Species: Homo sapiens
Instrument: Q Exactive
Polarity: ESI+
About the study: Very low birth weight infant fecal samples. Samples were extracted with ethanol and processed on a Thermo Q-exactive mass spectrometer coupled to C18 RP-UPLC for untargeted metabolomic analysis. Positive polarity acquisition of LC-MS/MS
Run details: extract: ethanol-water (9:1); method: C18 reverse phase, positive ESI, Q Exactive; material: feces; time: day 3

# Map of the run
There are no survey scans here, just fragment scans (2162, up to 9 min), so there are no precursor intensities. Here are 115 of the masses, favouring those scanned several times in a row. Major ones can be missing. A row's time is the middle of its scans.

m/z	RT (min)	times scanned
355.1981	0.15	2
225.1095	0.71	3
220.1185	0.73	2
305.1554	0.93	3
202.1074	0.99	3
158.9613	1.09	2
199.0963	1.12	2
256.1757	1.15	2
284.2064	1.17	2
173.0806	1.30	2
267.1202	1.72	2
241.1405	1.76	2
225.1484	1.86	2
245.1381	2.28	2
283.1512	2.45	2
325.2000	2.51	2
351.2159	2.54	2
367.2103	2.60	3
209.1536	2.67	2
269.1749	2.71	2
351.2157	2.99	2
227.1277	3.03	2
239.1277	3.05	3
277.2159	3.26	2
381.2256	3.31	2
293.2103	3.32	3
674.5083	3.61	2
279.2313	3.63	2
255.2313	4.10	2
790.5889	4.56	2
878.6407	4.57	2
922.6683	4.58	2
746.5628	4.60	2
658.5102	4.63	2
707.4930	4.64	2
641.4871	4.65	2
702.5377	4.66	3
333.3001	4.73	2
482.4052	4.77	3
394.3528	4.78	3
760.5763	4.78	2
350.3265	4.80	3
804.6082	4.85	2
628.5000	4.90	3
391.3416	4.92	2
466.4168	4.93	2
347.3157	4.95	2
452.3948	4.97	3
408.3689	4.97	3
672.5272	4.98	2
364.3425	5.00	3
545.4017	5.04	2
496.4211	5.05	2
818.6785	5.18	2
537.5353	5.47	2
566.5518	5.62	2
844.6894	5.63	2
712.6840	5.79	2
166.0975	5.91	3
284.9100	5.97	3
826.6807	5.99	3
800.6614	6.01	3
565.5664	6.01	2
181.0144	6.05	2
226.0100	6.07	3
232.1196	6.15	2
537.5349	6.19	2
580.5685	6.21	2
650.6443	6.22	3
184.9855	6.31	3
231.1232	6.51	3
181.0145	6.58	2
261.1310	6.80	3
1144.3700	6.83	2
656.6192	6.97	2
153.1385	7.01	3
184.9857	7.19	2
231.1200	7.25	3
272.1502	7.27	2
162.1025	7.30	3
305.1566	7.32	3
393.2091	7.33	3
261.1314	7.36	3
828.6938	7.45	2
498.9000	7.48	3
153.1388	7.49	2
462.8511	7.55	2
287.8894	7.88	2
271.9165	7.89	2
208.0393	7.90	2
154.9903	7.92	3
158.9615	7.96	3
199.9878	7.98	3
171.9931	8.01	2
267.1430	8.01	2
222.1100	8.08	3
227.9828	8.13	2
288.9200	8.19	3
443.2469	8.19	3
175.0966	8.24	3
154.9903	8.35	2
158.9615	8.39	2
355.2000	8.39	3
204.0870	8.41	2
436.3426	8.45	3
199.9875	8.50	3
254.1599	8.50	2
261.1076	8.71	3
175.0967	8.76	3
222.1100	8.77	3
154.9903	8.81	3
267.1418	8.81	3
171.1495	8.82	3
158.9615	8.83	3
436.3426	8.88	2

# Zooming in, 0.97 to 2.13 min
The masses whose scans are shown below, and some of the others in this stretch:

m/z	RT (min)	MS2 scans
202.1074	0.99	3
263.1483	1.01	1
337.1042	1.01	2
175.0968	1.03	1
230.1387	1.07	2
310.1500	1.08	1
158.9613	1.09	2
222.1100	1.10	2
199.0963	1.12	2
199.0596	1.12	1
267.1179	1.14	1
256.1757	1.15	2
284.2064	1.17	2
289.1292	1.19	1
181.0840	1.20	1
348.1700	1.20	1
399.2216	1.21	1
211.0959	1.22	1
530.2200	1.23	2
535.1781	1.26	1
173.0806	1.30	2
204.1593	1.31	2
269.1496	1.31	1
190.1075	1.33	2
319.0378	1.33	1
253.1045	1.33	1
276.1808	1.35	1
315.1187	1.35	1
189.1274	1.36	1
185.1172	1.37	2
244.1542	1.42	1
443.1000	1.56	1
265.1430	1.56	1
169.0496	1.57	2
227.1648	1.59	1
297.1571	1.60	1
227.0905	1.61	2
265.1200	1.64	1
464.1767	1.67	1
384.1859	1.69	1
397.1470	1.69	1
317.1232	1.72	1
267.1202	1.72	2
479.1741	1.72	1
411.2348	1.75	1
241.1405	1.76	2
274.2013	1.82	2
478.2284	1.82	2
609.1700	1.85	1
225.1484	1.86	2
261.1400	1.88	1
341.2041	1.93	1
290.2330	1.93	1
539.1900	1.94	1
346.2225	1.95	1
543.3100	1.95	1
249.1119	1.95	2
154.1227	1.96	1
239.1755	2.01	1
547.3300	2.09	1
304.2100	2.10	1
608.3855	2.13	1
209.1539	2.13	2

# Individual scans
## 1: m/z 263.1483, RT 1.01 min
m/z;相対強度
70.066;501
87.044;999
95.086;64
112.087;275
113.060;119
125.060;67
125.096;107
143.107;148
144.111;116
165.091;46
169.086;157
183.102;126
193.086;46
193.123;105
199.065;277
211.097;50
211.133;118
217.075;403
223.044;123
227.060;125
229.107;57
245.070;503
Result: By mass alone: 95.086 C7H11+, 87.044 C4H7O2+, 70.066 C4H8N+.

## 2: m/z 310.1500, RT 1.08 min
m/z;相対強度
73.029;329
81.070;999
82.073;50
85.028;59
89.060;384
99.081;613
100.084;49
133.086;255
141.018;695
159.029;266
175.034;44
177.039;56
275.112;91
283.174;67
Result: C12H24NO8+; most likely C12H20O8 as [M+NH4]+. No structure assigned. Estimated probability 0.96.
Fragment ions: 275.112 C12H19O7+ | 177.039 C6H9O6+ | 159.029 C6H7O5+ | 141.018 C6H5O4+ | 133.086 C6H13O3+ | 99.081 C6H11O+ | 89.060 C4H9O2+ | 85.028 C4H5O2+ | 81.070 C6H9+ | 73.029 C3H5O2+
Chance of each structure for C12H20O8 [M+NH4]+: O=C(O)C1OC(OC2CCCCC2O)C(O)C(O)C1O (0.10) | O=C(O)C1OC(OC2CCC(O)CC2)C(O)C(O)C1O (in silico) (0.04) | not listed (0.86)

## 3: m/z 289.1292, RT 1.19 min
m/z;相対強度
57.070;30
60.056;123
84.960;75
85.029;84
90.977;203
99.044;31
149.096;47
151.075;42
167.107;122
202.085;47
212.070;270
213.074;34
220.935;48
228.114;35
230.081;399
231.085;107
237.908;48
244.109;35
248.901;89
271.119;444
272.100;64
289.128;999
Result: C14H17N4O3+; most likely C14H16N4O3 as [M+H]+. No structure assigned. Estimated probability 0.78.
Fragment ions: 289.128 C14H17N4O3+ (precursor) | 271.119 C14H15N4O2+ | 244.109 C13H14N3O2+ | 230.081 C13H12NO3+ | 228.114 C13H14N3O+ | 212.070 C13H10NO2+ | 167.107 C10H15O2+ | 151.075 C9H11O2+ | 149.096 C10H13O+ | 99.044 C5H7O2+ | 85.029 C4H5O2+ | 57.070 C4H9+

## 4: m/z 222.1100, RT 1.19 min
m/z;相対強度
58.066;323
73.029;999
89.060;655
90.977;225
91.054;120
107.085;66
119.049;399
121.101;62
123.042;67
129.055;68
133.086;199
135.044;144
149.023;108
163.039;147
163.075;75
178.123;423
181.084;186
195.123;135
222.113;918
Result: C12H16NO3+; most likely C12H15NO3 as [M+H]+. No structure assigned. Estimated probability 0.86.
Fragment ions: 222.113 C12H16NO3+ (precursor) | 178.123 C11H16NO+ | 163.075 C10H11O2+ | 163.039 C9H7O3+ | 149.023 C8H5O3+ | 135.044 C8H7O2+ | 129.055 C6H9O3+ | 121.101 C9H13+ | 119.049 C8H7O+ | 107.085 C8H11+ | 91.054 C7H7+ | 73.029 C3H5O2+ | 58.066 C3H8N+

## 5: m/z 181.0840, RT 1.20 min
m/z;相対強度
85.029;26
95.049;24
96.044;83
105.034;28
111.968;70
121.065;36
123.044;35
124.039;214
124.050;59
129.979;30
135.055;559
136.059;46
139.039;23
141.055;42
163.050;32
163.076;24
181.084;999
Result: Tentative composition C8H14NaO3+. This scan alone may not settle the call.

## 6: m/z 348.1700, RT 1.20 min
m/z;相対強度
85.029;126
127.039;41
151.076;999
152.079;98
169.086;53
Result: By mass alone: 85.029 C4H5O2+.

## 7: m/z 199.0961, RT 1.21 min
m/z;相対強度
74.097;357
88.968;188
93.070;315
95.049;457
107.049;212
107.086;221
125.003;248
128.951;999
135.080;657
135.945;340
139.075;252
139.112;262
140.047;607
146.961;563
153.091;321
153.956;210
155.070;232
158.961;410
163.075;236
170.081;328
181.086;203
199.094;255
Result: C10H15O4+; most likely C10H14O4 as [M+H]+. No structure assigned. This scan alone may not settle the call. Estimated probability 0.89.
Fragment ions: 199.094 C10H15O4+ (precursor) | 181.086 C10H13O3+ | 163.075 C10H11O2+ | 155.070 C8H11O3+ | 153.091 C9H13O2+ | 140.047 C7H8O3+• | 139.075 C8H11O2+ | 135.080 C9H11O+ | 107.086 C8H11+ | 107.049 C7H7O+ | 95.049 C6H7O+ | 93.070 C7H9+
Chance of each structure for C10H14O4 [M+H]+: 1-(2-methyl-5-oxooxolan-2-yl)pentane-1,4-dione, CC(=O)CCC(=O)C1(C)CCC(=O)O1 (0.32) | 2-(3-carboxy-2-hydroxypropyl)-3-methyl-2-cyclopentenone, CC1=C(CC(O)CC(=O)O)C(=O)CC1 (0.05) | Stagonolide d, CC1OC(=O)CCC(O)C=CC2OC12 (0.04) | not listed (0.59)

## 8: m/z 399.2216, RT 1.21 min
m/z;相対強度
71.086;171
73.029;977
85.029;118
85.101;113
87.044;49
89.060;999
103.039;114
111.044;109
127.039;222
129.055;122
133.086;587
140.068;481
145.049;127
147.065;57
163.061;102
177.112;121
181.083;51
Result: C17H35O10+; most likely C17H34O10 as [M+H]+. No structure assigned. This scan alone may not settle the call. Estimated probability 0.84.
Fragment ions: 177.112 C8H17O4+ | 163.061 C6H11O5+ | 147.065 C6H11O4+ | 145.049 C6H9O4+ | 133.086 C6H13O3+ | 129.055 C6H9O3+ | 127.039 C6H7O3+ | 111.044 C6H7O2+ | 103.039 C4H7O3+ | 89.060 C4H9O2+ | 87.044 C4H7O2+ | 85.101 C6H13+ | 85.029 C4H5O2+ | 73.029 C3H5O2+ | 71.086 C5H11+
Chance of each structure for C17H34O10 [M+H]+: O=COCCOCCOCCOCCOCCOCCOCCOCCO (in silico) (0.13) | O=C(O)CCOCCOCCOCCOCCOCCOCCOCCO (0.12) | not listed (0.75)

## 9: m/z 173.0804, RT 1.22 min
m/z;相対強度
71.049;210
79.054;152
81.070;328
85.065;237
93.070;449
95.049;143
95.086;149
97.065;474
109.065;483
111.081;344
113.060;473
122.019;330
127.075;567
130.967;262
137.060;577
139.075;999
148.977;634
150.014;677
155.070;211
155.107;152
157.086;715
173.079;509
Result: Mass differences fit 2 H2O to 137.060, CH2O2 to 127.075, C2H4O2 to 113.060, CH2O2 + H2O to 109.065. By mass alone: 95.086 C7H11+, 93.070 C7H9+, 81.070 C6H9+, 79.054 C6H7+.

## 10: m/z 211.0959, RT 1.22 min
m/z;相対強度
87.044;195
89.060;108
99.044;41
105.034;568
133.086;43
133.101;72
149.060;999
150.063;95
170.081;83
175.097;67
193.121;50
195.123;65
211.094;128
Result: Tentative composition C11H15O4+. This scan alone may not settle the call. Estimated probability 0.68.
Fragment ions: 149.060 C9H9O2+ | 133.101 C10H13+ | 105.034 C7H5O+ | 99.044 C5H7O2+ | 89.060 C4H9O2+ | 87.044 C4H7O2+
Chance of each structure for C11H14O4 [M+H]+: 2-(2-Hydroxyethoxy)ethyl benzoate, O=C(OCCOCCO)c1ccccc1 (0.43) | not listed (0.57)

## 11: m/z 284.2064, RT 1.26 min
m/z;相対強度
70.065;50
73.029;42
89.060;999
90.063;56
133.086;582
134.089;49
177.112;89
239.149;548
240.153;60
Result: [M+NH4]+ of C12H26O6; best candidate, uncertain: 3,6,9,12,15-Pentaoxaheptadecan-1-ol, CCOCCOCCOCCOCCOCCO. Estimated probability 0.55. Likely class: Organooxygen compounds.
Fragment ions: 239.149 C10H23O6+ | 133.086 C6H13O3+ | 89.060 C4H9O2+ | 73.029 C3H5O2+
Chance of each structure for C12H26O6 [M+NH4]+: 3,6,9,12,15-Pentaoxaheptadecan-1-ol, CCOCCOCCOCCOCCOCCO (0.55) | not listed (0.45)

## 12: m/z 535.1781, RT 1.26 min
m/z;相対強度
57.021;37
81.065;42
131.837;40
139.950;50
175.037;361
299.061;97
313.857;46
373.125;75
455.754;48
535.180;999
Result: Tentative composition C24H32NaO12+. This scan alone may not settle the call. Estimated probability 0.76.
Fragment ions: 535.180 C24H32NaO12+ (precursor) | 373.125 C18H22NaO7+ | 175.037 C8H8NaO3+

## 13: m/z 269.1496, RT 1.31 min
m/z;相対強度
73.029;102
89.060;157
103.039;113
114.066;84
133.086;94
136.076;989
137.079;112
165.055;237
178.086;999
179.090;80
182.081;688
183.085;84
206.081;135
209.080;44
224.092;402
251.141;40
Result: [M+NH4]+ of C13H17NO4; best candidate, uncertain: Tyr-C4:0, CCCC(=O)NC(Cc1ccc(O)cc1)C(=O)O. Estimated probability 0.66. Likely class: Carboxylic acids and derivatives.
Fragment ions: 251.141 C13H19N2O3+ | 224.092 C11H14NO4+ | 209.080 C11H13O4+ | 206.081 C11H12NO3+ | 182.081 C9H12NO3+ | 178.086 C10H12NO2+ | 165.055 C9H9O3+ | 136.076 C8H10NO+ | 133.086 C6H13O3+ | 103.039 C4H7O3+ | 89.060 C4H9O2+ | 73.029 C3H5O2+
Chance of each structure for C13H17NO4 [M+NH4]+: Tyr-C4:0, CCCC(=O)NC(Cc1ccc(O)cc1)C(=O)O (0.66) | CCOC(=O)C(Cc1ccc(O)cc1)NC(C)=O (0.09) | not listed (0.25)

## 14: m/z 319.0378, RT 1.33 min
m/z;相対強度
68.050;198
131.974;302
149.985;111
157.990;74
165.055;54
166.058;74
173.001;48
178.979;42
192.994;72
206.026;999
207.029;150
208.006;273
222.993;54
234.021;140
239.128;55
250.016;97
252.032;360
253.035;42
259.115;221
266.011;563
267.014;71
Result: By mass alone: 68.050 C4H6N+. Formula candidates: C14H11N2O5S+, score 0.49.

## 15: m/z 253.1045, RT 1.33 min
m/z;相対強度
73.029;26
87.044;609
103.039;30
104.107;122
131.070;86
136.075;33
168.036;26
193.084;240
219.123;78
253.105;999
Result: Tentative composition C11H18NaO5+. Estimated probability 0.51.
Fragment ions: 253.105 C11H18NaO5+ (precursor) | 193.084 C9H14NaO3+ | 131.070 C6H11O3+ | 103.039 C4H7O3+ | 87.044 C4H7O2+ | 73.029 C3H5O2+

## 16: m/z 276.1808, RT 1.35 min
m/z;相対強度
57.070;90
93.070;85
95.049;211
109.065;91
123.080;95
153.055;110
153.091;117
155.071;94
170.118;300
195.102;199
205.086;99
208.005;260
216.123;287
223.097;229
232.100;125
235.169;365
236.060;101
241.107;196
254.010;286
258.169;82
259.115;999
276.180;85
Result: Tentative composition C13H26NO5+. This ion alone may not settle the call. Much of the strong signal is not assigned to this ion.

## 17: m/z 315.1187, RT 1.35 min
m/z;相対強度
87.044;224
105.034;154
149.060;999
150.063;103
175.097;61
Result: By mass alone: 87.044 C4H7O2+. Formula candidates: C13H19N2O7+, score 0.42.

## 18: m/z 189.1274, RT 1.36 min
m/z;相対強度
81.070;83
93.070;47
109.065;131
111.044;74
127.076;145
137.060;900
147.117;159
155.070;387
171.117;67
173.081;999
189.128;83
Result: Tentative composition C13H17O+. Much of the strong signal is not assigned to this ion.

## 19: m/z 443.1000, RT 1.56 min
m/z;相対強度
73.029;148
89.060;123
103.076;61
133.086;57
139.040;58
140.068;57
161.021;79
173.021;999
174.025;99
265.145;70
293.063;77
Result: By mass alone: 139.040 C7H7O3+, 89.060 C4H9O2+, 73.029 C3H5O2+.

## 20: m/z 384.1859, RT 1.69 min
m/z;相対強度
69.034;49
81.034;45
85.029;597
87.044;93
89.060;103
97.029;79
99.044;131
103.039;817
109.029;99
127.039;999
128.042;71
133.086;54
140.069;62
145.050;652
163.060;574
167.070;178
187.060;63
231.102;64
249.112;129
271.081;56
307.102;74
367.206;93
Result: C15H30NO10+; most likely C15H26O10 as [M+NH4]+. No structure assigned. Estimated probability 0.98.
Fragment ions: 307.102 C12H19O9+ | 271.081 C12H15O7+ | 249.112 C14H17O4+ | 187.060 C8H11O5+ | 167.070 C9H11O3+ | 163.060 C6H11O5+ | 145.050 C6H9O4+ | 133.086 C6H13O3+ | 127.039 C6H7O3+ | 109.029 C6H5O2+ | 103.039 C4H7O3+ | 99.044 C5H7O2+ | 97.029 C5H5O2+ | 89.060 C4H9O2+ | 87.044 C4H7O2+ | 85.029 C4H5O2+ | 81.034 C5H5O+ | 69.034 C4H5O+
Chance of each structure for C15H26O10 [M+NH4]+: CC(C)OC1OC(COC(=O)CC(C)(O)CC(=O)O)C(O)C(O)C1O (0.22) | CC(C)OC1OC(CO)C(OC(=O)CC(C)(O)CC(=O)O)C(O)C1O (0.13) | not listed (0.65)

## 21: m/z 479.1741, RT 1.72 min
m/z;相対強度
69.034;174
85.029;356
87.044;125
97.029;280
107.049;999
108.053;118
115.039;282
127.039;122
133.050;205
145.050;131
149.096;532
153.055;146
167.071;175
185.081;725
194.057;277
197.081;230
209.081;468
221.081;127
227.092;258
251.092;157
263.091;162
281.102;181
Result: [M+H]+ of C20H30O13. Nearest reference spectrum Kelampayoside A, COc1cc(OC2OC(COC3OCC(O)(CO)C3O)C(O)C(O)C2O)cc(OC)c1OC; the fit is partial, so an isomer is as likely.
Fragment ions: 263.091 C14H15O5+ | 251.092 C13H15O5+ | 227.092 C11H15O5+ | 221.081 C12H13O4+ | 209.081 C11H13O4+ | 197.081 C10H13O4+ | 194.057 C10H10O4+• | 185.081 C9H13O4+ | 167.071 C9H11O3+ | 153.055 C8H9O3+ | 149.096 C10H13O+ | 145.050 C6H9O4+ | 133.050 C5H9O4+ | 127.039 C6H7O3+ | 115.039 C5H7O3+ | 107.049 C7H7O+ | 97.029 C5H5O2+ | 87.044 C4H7O2+ | 85.029 C4H5O2+ | 69.034 C4H5O+

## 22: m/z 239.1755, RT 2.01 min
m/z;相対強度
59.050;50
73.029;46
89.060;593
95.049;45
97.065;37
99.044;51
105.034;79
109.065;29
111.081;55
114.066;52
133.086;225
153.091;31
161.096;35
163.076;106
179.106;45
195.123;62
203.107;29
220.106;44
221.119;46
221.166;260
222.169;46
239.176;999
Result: Composition C13H23N2O2+; not identified further. Estimated probability 0.98.
Fragment ions: 239.176 C13H23N2O2+ (precursor) | 221.166 C13H21N2O+ | 179.106 C11H15O2+ | 161.096 C11H13O+ | 153.091 C9H13O2+ | 111.081 C7H11O+ | 109.065 C7H9O+ | 105.034 C7H5O+ | 99.044 C5H7O2+ | 97.065 C6H9O+ | 95.049 C6H7O+ | 73.029 C3H5O2+ | 59.050 C3H7O+

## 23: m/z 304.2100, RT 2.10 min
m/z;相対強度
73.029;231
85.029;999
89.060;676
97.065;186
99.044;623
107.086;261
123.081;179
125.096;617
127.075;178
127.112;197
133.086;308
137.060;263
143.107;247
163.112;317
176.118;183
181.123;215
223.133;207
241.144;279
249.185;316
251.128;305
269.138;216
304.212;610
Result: acylcarnitine; CAR 8:0;O; C15H29NO5; [M+H]+. The places of the oxygens and of any double bond are not determined.
Fragment ions: 304.212 C15H30NO5+ (precursor) | 241.144 C13H21O4+ | 223.133 C13H19O3+ | 163.112 C11H15O+ | 143.107 C8H15O2+ | 137.060 C8H9O2+ | 133.086 C6H13O3+ | 127.112 C8H15O+ | 127.075 C7H11O2+ | 125.096 C8H13O+ | 123.081 C8H11O+ | 107.086 C8H11+ | 99.044 C5H7O2+ | 97.065 C6H9O+ | 89.060 C4H9O2+ | 85.029 C4H5O2+ | 73.029 C3H5O2+

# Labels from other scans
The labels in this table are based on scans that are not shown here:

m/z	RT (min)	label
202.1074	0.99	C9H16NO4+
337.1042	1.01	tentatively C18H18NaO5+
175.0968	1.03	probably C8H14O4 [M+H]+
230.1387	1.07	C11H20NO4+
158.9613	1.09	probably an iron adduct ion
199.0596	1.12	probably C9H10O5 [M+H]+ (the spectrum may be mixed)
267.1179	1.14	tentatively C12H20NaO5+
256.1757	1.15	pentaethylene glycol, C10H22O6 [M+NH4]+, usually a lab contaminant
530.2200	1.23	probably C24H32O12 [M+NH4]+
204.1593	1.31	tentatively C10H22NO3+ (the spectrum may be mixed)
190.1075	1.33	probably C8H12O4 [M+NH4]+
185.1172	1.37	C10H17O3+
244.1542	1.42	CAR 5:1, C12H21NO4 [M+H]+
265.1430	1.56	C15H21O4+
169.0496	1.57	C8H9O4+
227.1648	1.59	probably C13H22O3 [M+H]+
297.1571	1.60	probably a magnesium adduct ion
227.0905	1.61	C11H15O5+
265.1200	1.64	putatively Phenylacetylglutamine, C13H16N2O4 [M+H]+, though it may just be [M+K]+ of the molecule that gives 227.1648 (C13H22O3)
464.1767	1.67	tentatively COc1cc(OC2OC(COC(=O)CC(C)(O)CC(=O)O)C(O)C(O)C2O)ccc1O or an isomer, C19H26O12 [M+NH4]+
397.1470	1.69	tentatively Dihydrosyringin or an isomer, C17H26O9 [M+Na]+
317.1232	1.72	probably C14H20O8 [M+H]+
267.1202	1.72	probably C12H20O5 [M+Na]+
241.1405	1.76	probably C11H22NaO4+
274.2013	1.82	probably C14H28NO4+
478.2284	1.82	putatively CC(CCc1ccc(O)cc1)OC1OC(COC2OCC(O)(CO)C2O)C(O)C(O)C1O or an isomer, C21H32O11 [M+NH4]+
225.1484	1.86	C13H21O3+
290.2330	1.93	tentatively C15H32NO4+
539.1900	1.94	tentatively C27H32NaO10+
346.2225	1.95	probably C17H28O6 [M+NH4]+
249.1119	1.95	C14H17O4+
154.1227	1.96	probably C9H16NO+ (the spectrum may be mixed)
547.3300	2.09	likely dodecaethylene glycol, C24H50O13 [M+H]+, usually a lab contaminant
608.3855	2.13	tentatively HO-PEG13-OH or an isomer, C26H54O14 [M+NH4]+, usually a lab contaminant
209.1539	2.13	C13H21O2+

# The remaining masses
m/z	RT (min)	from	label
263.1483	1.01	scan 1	unassigned
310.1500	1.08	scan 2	probably C12H20O8 [M+NH4]+
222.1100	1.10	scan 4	probably C12H15NO3 [M+H]+
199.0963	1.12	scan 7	probably C10H14O4 [M+H]+
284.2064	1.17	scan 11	tentatively 3,6,9,12,15-Pentaoxaheptadecan-1-ol, C12H26O6 [M+NH4]+, usually a lab contaminant
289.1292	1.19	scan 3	probably C14H16N4O3 [M+H]+
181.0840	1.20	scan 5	tentatively C8H14NaO3+
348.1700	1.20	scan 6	unassigned
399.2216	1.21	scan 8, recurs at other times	probably C17H34O10 [M+H]+ (perhaps background, or a peak's tail)
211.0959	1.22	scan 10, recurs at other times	tentatively C11H15O4+ (perhaps background, or a peak's tail)
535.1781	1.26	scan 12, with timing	probably [M+Na]+ of the molecule that gives 530.2200 (C24H32O12)
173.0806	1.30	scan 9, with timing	probably [M+H]+ of the molecule that gives 190.1075 (C8H12O4)
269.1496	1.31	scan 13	tentatively Tyr-C4:0, C13H17NO4 [M+NH4]+
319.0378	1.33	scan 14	unassigned
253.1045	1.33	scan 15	tentatively C11H18NaO5+
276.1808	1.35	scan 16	tentatively C13H26NO5+ (the spectrum may be mixed)
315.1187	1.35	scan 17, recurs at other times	unassigned (perhaps background, or a peak's tail)
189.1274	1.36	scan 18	tentatively C13H17O+ (the spectrum may be mixed)
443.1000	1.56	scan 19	unassigned
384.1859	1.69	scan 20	probably C15H26O10 [M+NH4]+
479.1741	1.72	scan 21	tentatively Kelampayoside A or an isomer, C20H30O13 [M+H]+
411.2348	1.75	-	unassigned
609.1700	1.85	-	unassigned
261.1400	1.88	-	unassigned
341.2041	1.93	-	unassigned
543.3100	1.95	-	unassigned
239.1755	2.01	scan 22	C13H23N2O2+
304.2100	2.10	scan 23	CAR 8:0;O, C15H29NO5 [M+H]+

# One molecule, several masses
- At 1.23 min, 2 masses probably come from one molecule, C24H32O12: 530.2200 [M+NH4]+ and 535.1781 [M+Na]+.
- At 1.33 min, 2 masses probably come from one molecule, C8H12O4: 190.1075 [M+NH4]+ and 173.0806 [M+H]+.